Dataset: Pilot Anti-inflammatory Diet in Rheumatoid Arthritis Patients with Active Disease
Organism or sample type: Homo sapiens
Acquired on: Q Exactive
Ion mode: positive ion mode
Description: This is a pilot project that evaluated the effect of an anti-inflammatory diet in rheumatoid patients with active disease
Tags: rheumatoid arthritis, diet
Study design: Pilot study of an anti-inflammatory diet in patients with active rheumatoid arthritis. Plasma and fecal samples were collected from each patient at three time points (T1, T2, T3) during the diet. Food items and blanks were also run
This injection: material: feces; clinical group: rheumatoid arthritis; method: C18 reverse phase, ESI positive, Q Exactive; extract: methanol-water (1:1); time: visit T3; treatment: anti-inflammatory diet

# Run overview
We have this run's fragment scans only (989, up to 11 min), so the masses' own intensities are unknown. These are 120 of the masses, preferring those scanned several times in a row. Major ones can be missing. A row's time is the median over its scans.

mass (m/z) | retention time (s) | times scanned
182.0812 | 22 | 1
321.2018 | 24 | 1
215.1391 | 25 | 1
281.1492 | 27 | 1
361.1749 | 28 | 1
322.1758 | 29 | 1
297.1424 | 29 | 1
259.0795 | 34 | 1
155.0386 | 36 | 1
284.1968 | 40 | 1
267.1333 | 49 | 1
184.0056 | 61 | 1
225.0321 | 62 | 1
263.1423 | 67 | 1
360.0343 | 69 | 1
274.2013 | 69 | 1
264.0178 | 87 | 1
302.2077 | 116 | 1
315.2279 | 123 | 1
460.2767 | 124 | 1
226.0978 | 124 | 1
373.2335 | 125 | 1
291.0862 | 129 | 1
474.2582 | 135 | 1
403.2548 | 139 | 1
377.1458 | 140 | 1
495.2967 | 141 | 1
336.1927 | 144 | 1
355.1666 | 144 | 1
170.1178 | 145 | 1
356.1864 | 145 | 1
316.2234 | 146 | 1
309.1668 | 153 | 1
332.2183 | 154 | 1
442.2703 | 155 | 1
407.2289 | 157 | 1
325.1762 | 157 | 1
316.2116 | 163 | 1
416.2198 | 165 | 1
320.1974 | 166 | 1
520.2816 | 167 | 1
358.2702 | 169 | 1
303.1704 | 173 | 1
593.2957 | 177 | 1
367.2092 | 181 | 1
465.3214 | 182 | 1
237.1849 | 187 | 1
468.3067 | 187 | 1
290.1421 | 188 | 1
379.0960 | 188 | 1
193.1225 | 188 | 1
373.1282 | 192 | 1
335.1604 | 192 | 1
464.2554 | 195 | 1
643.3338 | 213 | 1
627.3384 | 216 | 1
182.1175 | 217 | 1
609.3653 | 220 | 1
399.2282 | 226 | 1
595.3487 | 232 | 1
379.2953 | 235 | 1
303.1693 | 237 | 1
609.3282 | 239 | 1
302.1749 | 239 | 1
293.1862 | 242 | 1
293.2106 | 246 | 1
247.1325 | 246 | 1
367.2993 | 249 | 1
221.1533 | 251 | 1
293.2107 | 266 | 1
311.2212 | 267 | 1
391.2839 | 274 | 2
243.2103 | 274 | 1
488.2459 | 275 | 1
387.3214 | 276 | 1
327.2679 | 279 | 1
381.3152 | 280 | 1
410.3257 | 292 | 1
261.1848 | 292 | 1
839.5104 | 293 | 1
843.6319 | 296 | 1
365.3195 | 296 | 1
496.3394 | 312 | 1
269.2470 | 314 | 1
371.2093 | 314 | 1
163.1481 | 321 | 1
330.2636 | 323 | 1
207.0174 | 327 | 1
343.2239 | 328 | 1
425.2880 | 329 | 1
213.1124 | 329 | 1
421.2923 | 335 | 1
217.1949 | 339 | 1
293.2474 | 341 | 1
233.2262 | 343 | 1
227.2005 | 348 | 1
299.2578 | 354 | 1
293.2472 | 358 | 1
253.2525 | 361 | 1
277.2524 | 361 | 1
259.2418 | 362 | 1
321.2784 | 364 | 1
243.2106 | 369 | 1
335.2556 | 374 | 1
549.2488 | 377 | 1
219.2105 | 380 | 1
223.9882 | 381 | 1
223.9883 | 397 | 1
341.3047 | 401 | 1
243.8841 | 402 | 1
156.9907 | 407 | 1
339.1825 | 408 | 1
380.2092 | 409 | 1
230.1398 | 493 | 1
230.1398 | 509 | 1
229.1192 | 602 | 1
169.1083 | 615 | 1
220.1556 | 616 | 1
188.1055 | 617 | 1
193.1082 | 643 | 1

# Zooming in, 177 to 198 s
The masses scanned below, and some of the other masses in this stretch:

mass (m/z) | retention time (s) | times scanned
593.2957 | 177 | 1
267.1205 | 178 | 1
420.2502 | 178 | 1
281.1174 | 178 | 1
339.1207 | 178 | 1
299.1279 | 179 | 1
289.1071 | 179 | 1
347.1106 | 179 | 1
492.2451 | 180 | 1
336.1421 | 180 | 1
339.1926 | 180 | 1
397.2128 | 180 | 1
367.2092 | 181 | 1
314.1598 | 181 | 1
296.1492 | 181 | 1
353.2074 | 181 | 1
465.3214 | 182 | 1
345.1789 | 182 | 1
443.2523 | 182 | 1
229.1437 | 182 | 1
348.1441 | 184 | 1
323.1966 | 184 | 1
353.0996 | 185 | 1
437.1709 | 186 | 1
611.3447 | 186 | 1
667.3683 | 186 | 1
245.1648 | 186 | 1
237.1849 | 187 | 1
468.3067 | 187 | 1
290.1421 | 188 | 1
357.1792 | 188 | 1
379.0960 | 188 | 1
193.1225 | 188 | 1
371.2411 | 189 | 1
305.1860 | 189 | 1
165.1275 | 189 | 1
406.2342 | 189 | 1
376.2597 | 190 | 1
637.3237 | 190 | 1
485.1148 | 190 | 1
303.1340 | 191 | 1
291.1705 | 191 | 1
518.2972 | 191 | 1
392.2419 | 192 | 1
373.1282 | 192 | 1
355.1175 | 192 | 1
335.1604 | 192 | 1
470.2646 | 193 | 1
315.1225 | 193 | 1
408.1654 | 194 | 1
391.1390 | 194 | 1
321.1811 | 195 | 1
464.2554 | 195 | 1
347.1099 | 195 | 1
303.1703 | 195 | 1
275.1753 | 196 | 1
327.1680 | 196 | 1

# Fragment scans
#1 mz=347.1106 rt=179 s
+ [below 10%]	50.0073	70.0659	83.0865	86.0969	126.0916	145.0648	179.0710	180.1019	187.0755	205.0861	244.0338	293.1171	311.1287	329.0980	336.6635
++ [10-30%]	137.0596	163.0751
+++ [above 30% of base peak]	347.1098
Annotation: Low-mass fragments fit 126.0916 C7H12NO+, 86.0969 C5H12N+, 70.0659 C4H8N+. Often a marker: 86.0969 (leucine or isoleucine immonium), 70.0659 (proline immonium); isomers are possible.

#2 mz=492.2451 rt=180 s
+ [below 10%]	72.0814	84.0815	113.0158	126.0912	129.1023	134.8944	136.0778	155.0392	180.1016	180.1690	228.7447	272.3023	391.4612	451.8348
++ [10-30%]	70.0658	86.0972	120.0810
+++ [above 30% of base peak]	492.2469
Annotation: Low-mass fragments fit 129.1023 C6H13N2O+, 120.0810 C8H10N+, 86.0972 C5H12N+, 84.0815 C5H10N+, 72.0814 C4H10N+, 70.0658 C4H8N+. Often a marker: 120.0810 (phenylalanine immonium), 86.0972 (leucine or isoleucine immonium), 84.0815 (lysine or pipecolate immonium); isomers are possible.

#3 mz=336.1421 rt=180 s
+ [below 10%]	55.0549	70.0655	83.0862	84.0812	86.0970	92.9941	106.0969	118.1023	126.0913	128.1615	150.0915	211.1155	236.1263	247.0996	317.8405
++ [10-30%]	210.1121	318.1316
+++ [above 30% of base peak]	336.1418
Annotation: Losses from the precursor: H2O to 318.1316. Low-mass fragments fit 150.0915 C9H12NO+, 126.0913 C7H12NO+, 86.0970 C5H12N+, 84.0812 C5H10N+, 83.0862 C6H11+, 70.0655 C4H8N+, 55.0549 C4H7+. Often a marker: 86.0970 (leucine or isoleucine immonium), 84.0812 (lysine or pipecolate immonium), 70.0655 (proline immonium); isomers are possible.

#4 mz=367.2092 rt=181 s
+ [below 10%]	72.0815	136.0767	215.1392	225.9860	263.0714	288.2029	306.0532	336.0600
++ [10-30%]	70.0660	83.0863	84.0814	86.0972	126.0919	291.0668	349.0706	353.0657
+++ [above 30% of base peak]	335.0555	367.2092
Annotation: Low-mass fragments fit 126.0919 C7H12NO+, 86.0972 C5H12N+, 84.0814 C5H10N+, 83.0863 C6H11+, 72.0815 C4H10N+. Often a marker: 86.0972 (leucine or isoleucine immonium), 84.0814 (lysine or pipecolate immonium); isomers are possible.

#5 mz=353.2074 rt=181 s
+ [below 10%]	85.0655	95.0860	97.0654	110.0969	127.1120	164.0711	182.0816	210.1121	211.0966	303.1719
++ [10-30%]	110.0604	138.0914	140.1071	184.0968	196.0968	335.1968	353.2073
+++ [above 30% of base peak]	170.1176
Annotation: C18H29N2O5+; most likely C18H28N2O5 as [M+H]+. No structure assigned. A better scan would help confirm this.
Peak assignments:
- 85.0655 C5H9O+
- 95.0860 C7H11+
- 110.0604 C6H8NO+
- 110.0969 C7H12N+
- 127.1120 C8H15O+
- 138.0914 C8H12NO+
- 140.1071 C8H14NO+
- 164.0711 C9H10NO2+
- 170.1176 C9H16NO2+
- 182.0816 C9H12NO3+
- 184.0968 C9H14NO3+
- 196.0968 C10H14NO3+
- 210.1121 C11H16NO3+
- 211.0966 C11H15O4+
- 303.1719 C17H23N2O3+
- 335.1968 C18H27N2O4+ (H2O lost)
- 353.2073 C18H29N2O5+ (precursor)

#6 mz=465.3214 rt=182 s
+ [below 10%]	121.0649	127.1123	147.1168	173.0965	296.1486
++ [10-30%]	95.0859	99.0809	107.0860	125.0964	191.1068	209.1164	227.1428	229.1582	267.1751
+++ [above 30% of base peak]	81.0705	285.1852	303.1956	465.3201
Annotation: Low-mass fragments fit 147.1168 C11H15+, 127.1123 C8H15O+, 125.0964 C8H13O+, 121.0649 C8H9O+, 107.0860 C8H11+, 99.0809 C6H11O+, 95.0859 C7H11+, 81.0705 C6H9+.

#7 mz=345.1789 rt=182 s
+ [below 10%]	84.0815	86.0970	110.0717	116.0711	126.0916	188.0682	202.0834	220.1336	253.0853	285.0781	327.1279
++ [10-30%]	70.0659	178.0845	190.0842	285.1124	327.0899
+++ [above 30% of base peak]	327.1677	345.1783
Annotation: Low-mass fragments fit 116.0711 C5H10NO2+, 86.0970 C5H12N+, 84.0815 C5H10N+, 70.0659 C4H8N+. Often a marker: 70.0659 (proline immonium); isomers are possible.

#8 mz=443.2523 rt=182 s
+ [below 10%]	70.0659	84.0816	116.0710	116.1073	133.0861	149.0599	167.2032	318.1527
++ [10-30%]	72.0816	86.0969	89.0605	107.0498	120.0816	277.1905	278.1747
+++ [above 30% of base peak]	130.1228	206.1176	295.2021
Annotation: C25H35N2O5+; most likely C25H34N2O5 as [M+H]+. No structure assigned.
Peak assignments:
- 70.0659 C4H8N+
- 72.0816 C4H10N+
- 84.0816 C5H10N+
- 86.0969 C5H12N+
- 107.0498 C7H7O+
- 116.0710 C5H10NO2+
- 116.1073 C6H14NO+
- 120.0816 C8H10N+
- 130.1228 C7H16NO+
- 149.0599 C9H9O2+
- 206.1176 C12H16NO2+
- 277.1905 C16H25N2O2+
- 278.1747 C16H24NO3+
- 295.2021 C16H27N2O3+
Possible structures for C25H34N2O5 [M+H]+ (probability):
- O=C(CCc1ccc(O)cc1)NCCCN(CCCCO)C(=O)CCc1ccc(O)cc1 (in silico), p=18%
- not listed, p=82%

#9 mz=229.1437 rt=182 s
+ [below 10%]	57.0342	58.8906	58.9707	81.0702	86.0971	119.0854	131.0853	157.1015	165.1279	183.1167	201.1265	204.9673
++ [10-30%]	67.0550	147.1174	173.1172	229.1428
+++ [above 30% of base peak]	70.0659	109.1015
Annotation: Low-mass fragments fit 165.1279 C11H17O+, 109.1015 C8H13+, 86.0971 C5H12N+, 81.0702 C6H9+, 70.0659 C4H8N+, 57.0342 C3H5O+. Often a marker: 70.0659 (proline immonium); isomers are possible.

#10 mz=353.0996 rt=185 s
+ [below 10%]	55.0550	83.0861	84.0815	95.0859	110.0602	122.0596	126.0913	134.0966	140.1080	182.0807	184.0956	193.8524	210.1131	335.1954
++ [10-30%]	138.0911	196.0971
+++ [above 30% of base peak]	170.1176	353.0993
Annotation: Low-mass fragments fit 170.1176 C9H16NO2+, 134.0966 C9H12N+, 110.0602 C6H8NO+, 95.0859 C7H11+, 84.0815 C5H10N+, 83.0861 C6H11+, 55.0550 C4H7+.

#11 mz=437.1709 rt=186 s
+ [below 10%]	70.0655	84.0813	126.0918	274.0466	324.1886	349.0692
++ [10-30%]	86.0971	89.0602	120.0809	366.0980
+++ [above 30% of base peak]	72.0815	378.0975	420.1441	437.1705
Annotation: Best ion formula, uncertain: C24H25N2O6+.
Peak assignments:
- 70.0655 C4H8N+
- 72.0815 C4H10N+
- 84.0813 C5H10N+
- 86.0971 C5H12N+
- 120.0809 C8H10N+
- 126.0918 C7H12NO+
- 366.0980 C20H16NO6+ (C4H9N lost)
- 378.0975 C21H16NO6+ (C3H9N lost)
- 420.1441 C24H22NO6+ (NH3 lost)
- 437.1705 C24H25N2O6+ (precursor)

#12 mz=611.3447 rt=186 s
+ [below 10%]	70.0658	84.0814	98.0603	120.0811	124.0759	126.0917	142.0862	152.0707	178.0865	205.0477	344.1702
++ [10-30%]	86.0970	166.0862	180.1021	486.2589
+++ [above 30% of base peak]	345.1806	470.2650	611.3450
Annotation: C33H47N4O7+; most likely C33H46N4O7 as [M+H]+. No structure assigned. Likely class: Tetrapyrroles and derivatives.
Peak assignments:
- 70.0658 C4H8N+
- 86.0970 C5H12N+
- 98.0603 C5H8NO+
- 124.0759 C7H10NO+
- 126.0917 C7H12NO+
- 142.0862 C7H12NO2+
- 152.0707 C8H10NO2+
- 166.0862 C9H12NO2+
- 178.0865 C10H12NO2+
- 180.1021 C10H14NO2+
- 344.1702 C16H26NO7+
- 345.1806 C19H25N2O4+
- 470.2650 C26H36N3O5+
- 486.2589 C26H36N3O6+
- 611.3450 C33H47N4O7+ (precursor)
Possible structures for C33H46N4O7 [M+H]+ (probability):
- CCC1C(C=C2NC(Cc3[nH]c(CC4NC(=O)C(C(C)O)=C4C)c(C)c3CCC(=O)O)=C(CCC(=O)O)C2C)NC(=O)C1C, p=9%
- CCC1C(CC2=NC(Cc3[nH]c(CC4NC(=O)C(CCO)=C4C)c(C)c3CCC(=O)O)C(CCC(=O)O)=C2C)NC(=O)C1C (in silico), p=7%
- CCC1=C(C)C(Cc2[nH]c(Cc3[nH]c(CC4NC(=O)C(C)C4CCO)c(C)c3CCC(=O)O)c(CCC(=O)O)c2C)NC1=O (in silico), p=4%
- not listed, p=80%

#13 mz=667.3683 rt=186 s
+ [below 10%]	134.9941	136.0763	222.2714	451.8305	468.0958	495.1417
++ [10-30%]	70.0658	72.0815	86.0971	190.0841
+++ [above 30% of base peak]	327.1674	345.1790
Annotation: Low-mass fragments fit 136.0763 C8H10NO+, 86.0971 C5H12N+, 72.0815 C4H10N+, 70.0658 C4H8N+. Often a marker: 86.0971 (leucine or isoleucine immonium); isomers are possible.

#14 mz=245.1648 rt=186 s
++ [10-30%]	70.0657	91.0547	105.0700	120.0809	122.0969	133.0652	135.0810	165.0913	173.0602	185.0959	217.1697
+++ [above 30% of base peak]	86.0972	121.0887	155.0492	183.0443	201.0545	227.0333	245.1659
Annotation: Best ion formula, uncertain: C15H21N2O+.
Peak assignments:
- 70.0657 C4H8N+
- 86.0972 C5H12N+
- 91.0547 C7H7+
- 105.0700 C8H9+
- 120.0809 C8H10N+
- 121.0887 C8H11N+•
- 122.0969 C8H12N+
- 133.0652 C9H9O+
- 135.0810 C9H11O+
- 185.0959 C13H13O+ (C2H8N2 lost)
- 217.1697 C14H21N2+ (CO lost)
- 245.1659 C15H21N2O+ (precursor)

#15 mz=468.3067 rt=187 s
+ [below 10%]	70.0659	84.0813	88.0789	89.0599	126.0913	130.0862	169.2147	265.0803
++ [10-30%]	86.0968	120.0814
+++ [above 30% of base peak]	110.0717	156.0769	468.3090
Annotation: Best ion formula, uncertain: C24H42N3O6+. A better scan would help confirm this.
Peak assignments:
- 70.0659 C4H8N+
- 84.0813 C5H10N+
- 86.0968 C5H12N+
- 110.0717 C5H8N3+
- 120.0814 C8H10N+
- 126.0913 C7H12NO+
- 130.0862 C6H12NO2+
- 156.0769 C6H10N3O2+
- 468.3090 C24H42N3O6+ (precursor)

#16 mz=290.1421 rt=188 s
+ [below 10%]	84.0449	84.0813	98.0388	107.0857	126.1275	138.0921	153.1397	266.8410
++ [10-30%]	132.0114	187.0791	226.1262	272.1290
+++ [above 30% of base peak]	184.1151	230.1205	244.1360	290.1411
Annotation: Best ion formula, uncertain: C13H24NO4S+. Likely class: Carboxylic acids and derivatives.
Peak assignments:
- 84.0449 C4H6NO+
- 84.0813 C5H10N+
- 107.0857 C8H11+
- 126.1275 C8H16N+
- 132.0114 C4H6NO2S+
- 138.0921 C8H12NO+
- 184.1151 C10H18NS+
- 187.0791 C9H15O2S+
- 226.1262 C12H20NOS+ (CH2O2 + H2O lost)
- 230.1205 C11H20NO2S+ (C2H4O2 lost)
- 290.1411 C13H24NO4S+ (precursor)

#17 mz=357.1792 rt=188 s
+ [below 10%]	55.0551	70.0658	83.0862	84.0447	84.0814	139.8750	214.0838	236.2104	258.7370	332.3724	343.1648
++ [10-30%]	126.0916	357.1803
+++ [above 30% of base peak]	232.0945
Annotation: Low-mass fragments fit 126.0916 C7H12NO+, 83.0862 C6H11+, 70.0658 C4H8N+.

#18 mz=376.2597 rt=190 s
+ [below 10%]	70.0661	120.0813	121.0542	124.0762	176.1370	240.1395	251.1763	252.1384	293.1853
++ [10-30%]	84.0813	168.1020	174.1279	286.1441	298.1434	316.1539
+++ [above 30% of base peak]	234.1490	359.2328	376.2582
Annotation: C21H34N3O3+; most likely C21H33N3O3 as [M+H]+. No structure assigned.
Peak assignments:
- 70.0661 C4H8N+
- 84.0813 C5H10N+
- 120.0813 C8H10N+
- 124.0762 C7H10NO+
- 168.1020 C9H14NO2+
- 174.1279 C12H16N+
- 234.1490 C14H20NO2+
- 251.1763 C14H23N2O2+
- 293.1853 C16H25N2O3+ (C5H9N lost)
- 359.2328 C21H31N2O3+ (NH3 lost)
- 376.2582 C21H34N3O3+ (precursor)

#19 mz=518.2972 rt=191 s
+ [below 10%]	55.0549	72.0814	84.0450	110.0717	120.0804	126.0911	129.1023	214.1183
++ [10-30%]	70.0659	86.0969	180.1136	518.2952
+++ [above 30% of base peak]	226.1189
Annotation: Low-mass fragments fit 129.1023 C6H13N2O+, 120.0804 C8H10N+, 110.0717 C5H8N3+, 86.0969 C5H12N+, 84.0450 C4H6NO+, 70.0659 C4H8N+. Formula candidates: C26H40N5O6+ 0.17.

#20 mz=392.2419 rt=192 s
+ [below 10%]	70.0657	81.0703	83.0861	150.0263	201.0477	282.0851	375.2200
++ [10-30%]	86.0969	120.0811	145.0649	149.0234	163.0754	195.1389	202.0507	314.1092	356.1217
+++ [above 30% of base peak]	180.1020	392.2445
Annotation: Composition C22H34NO5+; not identified further. A better scan would help confirm this.
Peak assignments:
- 70.0657 C4H8N+
- 81.0703 C6H9+
- 83.0861 C6H11+
- 86.0969 C5H12N+
- 120.0811 C8H10N+
- 145.0649 C10H9O+
- 149.0234 C8H5O3+
- 163.0754 C10H11O2+
- 180.1020 C10H14NO2+
- 195.1389 C12H19O2+
- 202.0507 C11H8NO3+
- 392.2445 C22H34NO5+ (precursor)

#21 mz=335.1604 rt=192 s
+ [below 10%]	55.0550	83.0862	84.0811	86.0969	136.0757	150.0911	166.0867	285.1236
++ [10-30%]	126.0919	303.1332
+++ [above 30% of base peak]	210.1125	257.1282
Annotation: C17H23N2O5+; most likely C17H22N2O5 as [M+H]+. No structure assigned. A better scan would help confirm this.
Peak assignments:
- 83.0862 C6H11+
- 126.0919 C7H12NO+
- 166.0867 C9H12NO2+
- 210.1125 C11H16NO3+
- 257.1282 C15H17N2O2+ (C2H6O3 lost)
- 285.1236 C16H17N2O3+

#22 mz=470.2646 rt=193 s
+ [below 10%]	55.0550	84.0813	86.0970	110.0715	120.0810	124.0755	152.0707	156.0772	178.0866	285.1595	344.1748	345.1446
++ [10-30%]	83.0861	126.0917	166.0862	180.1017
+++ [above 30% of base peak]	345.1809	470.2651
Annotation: Best ion formula, uncertain: C26H36N3O5+. Possibly formed in the source.
Peak assignments:
- 55.0550 C4H7+
- 83.0861 C6H11+
- 84.0813 C5H10N+
- 86.0970 C5H12N+
- 120.0810 C8H10N+
- 126.0917 C7H12NO+
- 152.0707 C8H10NO2+
- 156.0772 C6H10N3O2+
- 166.0862 C9H12NO2+
- 178.0866 C10H12NO2+
- 180.1017 C10H14NO2+
- 285.1595 C17H21N2O2+
- 345.1446 C18H21N2O5+
- 345.1809 C19H25N2O4+
- 470.2651 C26H36N3O5+ (precursor)

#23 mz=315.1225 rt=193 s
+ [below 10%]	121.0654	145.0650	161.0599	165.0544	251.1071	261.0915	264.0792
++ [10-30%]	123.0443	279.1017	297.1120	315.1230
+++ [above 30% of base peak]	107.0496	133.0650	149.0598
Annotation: C18H19O5+; most likely C18H18O5 as [M+H]+. No structure assigned. Likely class: Furanoid lignans.
Peak assignments:
- 107.0496 C7H7O+
- 121.0654 C8H9O+
- 123.0443 C7H7O2+
- 133.0650 C9H9O+
- 145.0650 C10H9O+
- 149.0598 C9H9O2+
- 161.0599 C10H9O2+
- 165.0544 C9H9O3+
- 261.0915 C18H13O2+ (3 H2O lost)
- 279.1017 C18H15O3+ (2 H2O lost)
- 297.1120 C18H17O4+ (H2O lost)
- 315.1230 C18H19O5+ (precursor)
Possible structures for C18H18O5 [M+H]+ (probability):
- 5-Hydroxyenterolactone, O=C1OCC(Cc2cccc(O)c2)C1Cc1cc(O)cc(O)c1, p=26%
- 4'-Hydroxyenterolactone, O=C1OCC(Cc2ccc(O)c(O)c2)C1Cc1cccc(O)c1, p=10%
- 4-Hydroxyenterolactone, O=C1OCC(Cc2cccc(O)c2)C1Cc1ccc(O)c(O)c1, p=8%
- 6'-Hydroxyenterolactone, O=C1OCC(Cc2cc(O)ccc2O)C1Cc1cccc(O)c1, p=4%
- 6-Hydroxyenterolactone, O=C1OCC(Cc2cccc(O)c2)C1Cc1cc(O)ccc1O, p=4%
- not listed, p=48%

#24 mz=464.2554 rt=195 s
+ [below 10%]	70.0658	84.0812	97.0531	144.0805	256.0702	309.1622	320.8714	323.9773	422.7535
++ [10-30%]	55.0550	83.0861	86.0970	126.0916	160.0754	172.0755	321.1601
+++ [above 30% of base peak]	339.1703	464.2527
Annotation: Best ion formula, uncertain: C27H34N3O4+.
Peak assignments:
- 55.0550 C4H7+
- 70.0658 C4H8N+
- 83.0861 C6H11+
- 84.0812 C5H10N+
- 86.0970 C5H12N+
- 126.0916 C7H12NO+
- 144.0805 C10H10N+
- 160.0754 C10H10NO+
- 172.0755 C11H10NO+
- 321.1601 C20H21N2O2+
- 339.1703 C20H23N2O3+
- 464.2527 C27H34N3O4+ (precursor)

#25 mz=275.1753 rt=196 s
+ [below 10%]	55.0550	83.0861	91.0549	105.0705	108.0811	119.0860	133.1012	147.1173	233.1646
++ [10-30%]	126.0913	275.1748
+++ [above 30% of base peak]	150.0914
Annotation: C16H23N2O2+; most likely C16H22N2O2 as [M+H]+. No structure assigned.
Peak assignments:
- 83.0861 C6H11+
- 105.0705 C8H9+
- 108.0811 C7H10N+
- 126.0913 C7H12NO+
- 133.1012 C10H13+
- 147.1173 C11H15+
- 150.0914 C9H12NO+
- 233.1646 C14H21N2O+ (C2H2O lost)
- 275.1748 C16H23N2O2+ (precursor)

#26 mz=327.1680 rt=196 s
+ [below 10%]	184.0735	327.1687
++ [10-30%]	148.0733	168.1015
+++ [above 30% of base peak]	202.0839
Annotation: Best ion formula, uncertain: C17H24N2NaO3+.
Peak assignments:
- 148.0733 C7H11NNaO+
- 168.1015 C9H14NO2+
- 202.0839 C10H13NNaO2+
- 327.1687 C17H24N2NaO3+ (precursor)

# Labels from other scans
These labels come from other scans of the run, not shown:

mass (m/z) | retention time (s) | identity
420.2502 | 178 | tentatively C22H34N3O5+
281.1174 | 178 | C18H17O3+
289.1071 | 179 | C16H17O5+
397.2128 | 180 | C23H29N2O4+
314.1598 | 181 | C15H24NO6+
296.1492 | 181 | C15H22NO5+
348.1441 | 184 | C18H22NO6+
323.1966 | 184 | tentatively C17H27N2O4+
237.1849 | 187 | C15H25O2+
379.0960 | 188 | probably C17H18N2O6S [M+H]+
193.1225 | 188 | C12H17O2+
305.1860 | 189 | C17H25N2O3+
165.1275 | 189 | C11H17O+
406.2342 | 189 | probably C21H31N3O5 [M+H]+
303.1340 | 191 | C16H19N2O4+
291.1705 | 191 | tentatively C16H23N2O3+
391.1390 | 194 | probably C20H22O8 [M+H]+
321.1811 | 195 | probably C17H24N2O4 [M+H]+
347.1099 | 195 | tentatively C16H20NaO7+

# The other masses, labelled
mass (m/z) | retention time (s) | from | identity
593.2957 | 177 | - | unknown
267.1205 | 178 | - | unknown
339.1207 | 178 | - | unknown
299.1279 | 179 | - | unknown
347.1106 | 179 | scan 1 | unknown
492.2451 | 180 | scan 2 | unknown
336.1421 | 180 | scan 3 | unknown
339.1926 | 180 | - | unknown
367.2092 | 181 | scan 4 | unknown
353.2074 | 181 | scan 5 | probably C18H28N2O5 [M+H]+
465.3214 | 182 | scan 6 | unknown
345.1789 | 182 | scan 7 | unknown
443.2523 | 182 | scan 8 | probably C25H34N2O5 [M+H]+
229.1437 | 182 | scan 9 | unknown
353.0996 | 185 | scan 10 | unknown
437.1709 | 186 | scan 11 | tentatively C24H25N2O6+
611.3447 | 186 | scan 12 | probably C33H46N4O7 [M+H]+
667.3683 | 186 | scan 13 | unknown
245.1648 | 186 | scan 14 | tentatively C15H21N2O+
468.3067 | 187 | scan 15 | tentatively C24H42N3O6+
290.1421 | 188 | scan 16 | tentatively C13H24NO4S+
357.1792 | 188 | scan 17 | unknown
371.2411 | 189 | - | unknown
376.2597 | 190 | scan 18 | probably C21H33N3O3 [M+H]+
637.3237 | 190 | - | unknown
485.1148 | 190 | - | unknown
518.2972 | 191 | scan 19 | unknown
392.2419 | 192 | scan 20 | probably C22H34NO5+
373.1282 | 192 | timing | probably [M+H-H2O]+ of the molecule that gives 391.1390 (C20H22O8)
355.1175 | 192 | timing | probably [M+H-2H2O]+ of the molecule that gives 391.1390 (C20H22O8)
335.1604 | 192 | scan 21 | probably C17H22N2O5 [M+H]+
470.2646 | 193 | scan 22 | tentatively C26H36N3O5+
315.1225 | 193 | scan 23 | probably C18H18O5 [M+H]+
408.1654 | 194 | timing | probably [M+NH4]+ of the molecule that gives 391.1390 (C20H22O8)
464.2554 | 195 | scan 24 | tentatively C27H34N3O4+
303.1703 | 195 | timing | probably [M+H-H2O]+ of the molecule that gives 321.1811 (C17H24N2O4)
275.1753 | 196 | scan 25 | probably C16H22N2O2 [M+H]+
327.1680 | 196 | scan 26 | tentatively C17H24N2NaO3+

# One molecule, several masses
- At 194 s, 4 masses probably come from one molecule, C20H22O8: 391.1390 [M+H]+, 408.1654 [M+NH4]+, 373.1282 [M+H-H2O]+ and 355.1175 [M+H-2H2O]+.
- At 195 s, 2 masses probably come from one molecule, C17H24N2O4: 321.1811 [M+H]+ and 303.1703 [M+H-H2O]+.